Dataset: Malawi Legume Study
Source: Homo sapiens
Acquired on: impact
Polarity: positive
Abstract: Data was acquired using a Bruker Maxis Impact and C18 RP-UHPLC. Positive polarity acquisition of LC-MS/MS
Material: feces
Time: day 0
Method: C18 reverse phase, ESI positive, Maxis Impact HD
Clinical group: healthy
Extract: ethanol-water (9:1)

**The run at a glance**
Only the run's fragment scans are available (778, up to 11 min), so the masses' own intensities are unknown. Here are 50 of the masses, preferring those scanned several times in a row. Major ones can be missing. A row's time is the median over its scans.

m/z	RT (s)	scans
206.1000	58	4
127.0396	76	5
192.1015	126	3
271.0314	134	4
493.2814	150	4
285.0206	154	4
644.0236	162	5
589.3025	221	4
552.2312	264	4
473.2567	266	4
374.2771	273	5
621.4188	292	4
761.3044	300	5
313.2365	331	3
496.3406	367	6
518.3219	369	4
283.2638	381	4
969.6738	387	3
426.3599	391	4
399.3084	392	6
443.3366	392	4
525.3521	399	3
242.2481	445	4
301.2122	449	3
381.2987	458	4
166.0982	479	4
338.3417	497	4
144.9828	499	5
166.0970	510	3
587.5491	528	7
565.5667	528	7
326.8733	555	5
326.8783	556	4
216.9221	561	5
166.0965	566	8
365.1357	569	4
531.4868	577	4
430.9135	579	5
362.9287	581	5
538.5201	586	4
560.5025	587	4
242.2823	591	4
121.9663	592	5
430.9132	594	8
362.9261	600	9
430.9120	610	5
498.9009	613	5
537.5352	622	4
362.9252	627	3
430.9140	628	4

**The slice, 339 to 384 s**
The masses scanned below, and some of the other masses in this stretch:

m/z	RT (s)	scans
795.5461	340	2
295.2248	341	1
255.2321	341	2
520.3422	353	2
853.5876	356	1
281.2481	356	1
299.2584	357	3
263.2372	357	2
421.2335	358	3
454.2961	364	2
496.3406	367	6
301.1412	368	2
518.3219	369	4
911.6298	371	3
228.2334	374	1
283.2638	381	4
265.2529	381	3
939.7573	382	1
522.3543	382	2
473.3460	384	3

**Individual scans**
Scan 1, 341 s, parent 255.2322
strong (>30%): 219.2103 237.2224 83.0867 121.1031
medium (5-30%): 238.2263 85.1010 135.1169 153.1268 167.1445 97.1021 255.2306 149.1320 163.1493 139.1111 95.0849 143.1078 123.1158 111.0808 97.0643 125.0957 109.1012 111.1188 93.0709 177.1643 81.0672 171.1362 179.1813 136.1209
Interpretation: The ion is C16H31O2+.
Annotated peaks: 255.2306 C16H31O2+ precursor; 237.2224 C16H29O+; 219.2103 C16H27+; 177.1643 C13H21+; 153.1268 C10H17O+; 143.1078 C8H15O2+; 139.1111 C9H15O+; 135.1169 C10H15+; 125.0957 C8H13O+; 123.1158 C9H15+; 111.0808 C7H11O+; 109.1012 C8H13+; 97.1021 C7H13+; 97.0643 C6H9O+; 95.0849 C7H11+; 93.0709 C7H9+; 85.1010 C6H13+; 83.0867 C6H11+

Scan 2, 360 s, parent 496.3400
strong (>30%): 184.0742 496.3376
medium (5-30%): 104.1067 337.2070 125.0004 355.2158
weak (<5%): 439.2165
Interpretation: Level 3: LPC 16:0 | C24H50NO7P | [M+H]+. Branching and the place of the chain on the backbone are not determined.
Annotated peaks: 496.3376 C24H51NO7P+ precursor; 184.0742 C5H15NO4P+; 125.0004 C2H6O4P+; 104.1067 C5H14NO+

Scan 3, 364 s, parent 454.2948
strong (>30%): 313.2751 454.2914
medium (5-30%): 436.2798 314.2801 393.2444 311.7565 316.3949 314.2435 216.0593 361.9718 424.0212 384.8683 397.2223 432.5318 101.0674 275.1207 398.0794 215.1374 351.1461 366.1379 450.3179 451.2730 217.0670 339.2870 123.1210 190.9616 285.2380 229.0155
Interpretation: [M+H]+ of LPE 16:0, C21H44NO7P (rule-based lipid annotation). The spectrum gives chain length, not branching or attachment site.
Annotated peaks: 454.2914 C21H45NO7P+ precursor; 436.2798 C21H43NO6P+; 313.2751 C19H37O3+

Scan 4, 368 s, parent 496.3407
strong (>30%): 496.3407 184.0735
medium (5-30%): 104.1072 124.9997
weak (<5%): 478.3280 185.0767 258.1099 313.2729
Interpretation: Level 3: LPC 16:0 | C24H50NO7P | [M+H]+. The spectrum gives chain length, not branching or attachment site.
Annotated peaks: 496.3407 C24H51NO7P+ precursor; 478.3280 C24H49NO6P+; 313.2729 C19H37O3+; 258.1099 C8H21NO6P+; 184.0735 C5H15NO4P+; 124.9997 C2H6O4P+; 104.1072 C5H14NO+

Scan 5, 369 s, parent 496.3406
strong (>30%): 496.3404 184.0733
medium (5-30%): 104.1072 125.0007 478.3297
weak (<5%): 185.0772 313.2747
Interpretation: Lipid: LPC 16:0 (C24H50NO7P, [M+H]+). Branching and the place of the chain on the backbone are not determined.
Annotated peaks: 496.3404 C24H51NO7P+ precursor; 478.3297 C24H49NO6P+; 313.2747 C19H37O3+; 184.0733 C5H15NO4P+; 125.0007 C2H6O4P+; 104.1072 C5H14NO+

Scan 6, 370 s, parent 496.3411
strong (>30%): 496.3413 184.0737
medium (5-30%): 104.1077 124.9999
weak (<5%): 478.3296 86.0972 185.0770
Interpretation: Fragments are those of a lysophosphatidylcholine. Mass fits LPC 16:0, C24H50NO7P, as [M+H]+. The spectrum gives chain length, not branching or attachment site.
Annotated peaks: 496.3413 C24H51NO7P+ precursor; 478.3296 C24H49NO6P+; 184.0737 C5H15NO4P+; 124.9999 C2H6O4P+; 104.1077 C5H14NO+; 86.0972 C5H12N+

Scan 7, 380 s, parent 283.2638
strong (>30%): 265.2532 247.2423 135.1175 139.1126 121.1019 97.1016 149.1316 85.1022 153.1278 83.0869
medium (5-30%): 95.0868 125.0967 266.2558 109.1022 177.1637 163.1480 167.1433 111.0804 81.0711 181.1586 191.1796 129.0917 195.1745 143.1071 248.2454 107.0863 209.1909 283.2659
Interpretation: The ion is C18H35O2+.
Annotated peaks: 283.2659 C18H35O2+ precursor; 265.2532 C18H33O+; 247.2423 C18H31+; 209.1909 C14H25O+; 195.1745 C13H23O+; 181.1586 C12H21O+; 167.1433 C11H19O+; 153.1278 C10H17O+; 149.1316 C11H17+; 143.1071 C8H15O2+; 139.1126 C9H15O+; 135.1175 C10H15+; 129.0917 C7H13O2+; 125.0967 C8H13O+; 121.1019 C9H13+; 111.0804 C7H11O+; 109.1022 C8H13+; 107.0863 C8H11+; 97.1016 C7H13+; 95.0868 C7H11+; 85.1022 C6H13+; 83.0869 C6H11+; 81.0711 C6H9+

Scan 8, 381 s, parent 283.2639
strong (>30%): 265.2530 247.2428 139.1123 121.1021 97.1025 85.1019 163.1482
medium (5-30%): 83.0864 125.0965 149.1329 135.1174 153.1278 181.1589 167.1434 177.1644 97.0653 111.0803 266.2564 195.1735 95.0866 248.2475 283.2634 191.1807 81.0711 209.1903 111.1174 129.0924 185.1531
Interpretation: The ion is C18H35O2+.
Annotated peaks: 283.2634 C18H35O2+ precursor; 265.2530 C18H33O+; 247.2428 C18H31+; 209.1903 C14H25O+; 195.1735 C13H23O+; 185.1531 C11H21O2+; 181.1589 C12H21O+; 167.1434 C11H19O+; 153.1278 C10H17O+; 149.1329 C11H17+; 139.1123 C9H15O+; 135.1174 C10H15+; 129.0924 C7H13O2+; 125.0965 C8H13O+; 121.1021 C9H13+; 111.1174 C8H15+; 111.0803 C7H11O+; 97.1025 C7H13+; 97.0653 C6H9O+; 95.0866 C7H11+; 85.1019 C6H13+; 83.0864 C6H11+; 81.0711 C6H9+

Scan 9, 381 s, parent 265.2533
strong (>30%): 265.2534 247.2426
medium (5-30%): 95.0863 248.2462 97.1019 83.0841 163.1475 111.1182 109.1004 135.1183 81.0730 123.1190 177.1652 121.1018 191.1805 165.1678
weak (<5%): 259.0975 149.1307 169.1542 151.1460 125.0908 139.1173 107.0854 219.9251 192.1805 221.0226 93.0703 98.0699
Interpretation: The ion is C18H33O+.
Annotated peaks: 265.2534 C18H33O+ precursor; 247.2426 C18H31+; 191.1805 C14H23+; 177.1652 C13H21+; 163.1475 C12H19+; 121.1018 C9H13+; 109.1004 C8H13+; 107.0854 C8H11+; 97.1019 C7H13+; 95.0863 C7H11+; 93.0703 C7H9+

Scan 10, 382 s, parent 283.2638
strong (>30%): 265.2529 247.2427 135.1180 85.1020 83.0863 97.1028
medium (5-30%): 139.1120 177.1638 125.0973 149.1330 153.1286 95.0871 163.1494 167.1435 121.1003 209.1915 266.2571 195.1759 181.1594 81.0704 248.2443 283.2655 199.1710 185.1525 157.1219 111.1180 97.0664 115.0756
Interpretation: The ion is C18H35O2+.
Annotated peaks: 283.2655 C18H35O2+ precursor; 265.2529 C18H33O+; 247.2427 C18H31+; 209.1915 C14H25O+; 199.1710 C12H23O2+; 195.1759 C13H23O+; 185.1525 C11H21O2+; 181.1594 C12H21O+; 167.1435 C11H19O+; 157.1219 C9H17O2+; 153.1286 C10H17O+; 149.1330 C11H17+; 139.1120 C9H15O+; 135.1180 C10H15+; 125.0973 C8H13O+; 121.1003 C9H13+; 115.0756 C6H11O2+; 111.1180 C8H15+; 85.1020 C6H13+; 83.0863 C6H11+; 81.0704 C6H9+

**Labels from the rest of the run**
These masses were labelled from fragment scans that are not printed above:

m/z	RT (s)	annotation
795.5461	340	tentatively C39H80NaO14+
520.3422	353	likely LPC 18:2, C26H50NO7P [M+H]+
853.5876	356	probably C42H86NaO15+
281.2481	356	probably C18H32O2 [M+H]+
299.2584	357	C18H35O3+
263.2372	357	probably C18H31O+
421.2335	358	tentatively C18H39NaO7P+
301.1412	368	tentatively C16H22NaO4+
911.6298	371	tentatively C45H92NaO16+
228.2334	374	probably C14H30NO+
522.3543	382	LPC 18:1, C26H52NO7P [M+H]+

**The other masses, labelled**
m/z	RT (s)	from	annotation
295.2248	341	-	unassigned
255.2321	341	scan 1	C16H31O2+
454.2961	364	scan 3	LPE 16:0, C21H44NO7P [M+H]+
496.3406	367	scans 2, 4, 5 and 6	LPC 16:0, C24H50NO7P [M+H]+
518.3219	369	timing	probably [M+Na]+ of the molecule that gives 496.3406 (LPC 16:0)
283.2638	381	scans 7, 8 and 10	C18H35O2+
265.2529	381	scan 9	C18H33O+
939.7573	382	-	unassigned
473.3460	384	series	probably an ethoxylated polymer, in a series 44.026 Da apart in neutral mass

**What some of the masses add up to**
- At 367 s, 2 masses probably come from one molecule, LPC 16:0 (C24H50NO7P): 496.3406 [M+H]+ and 518.3219 [M+Na]+.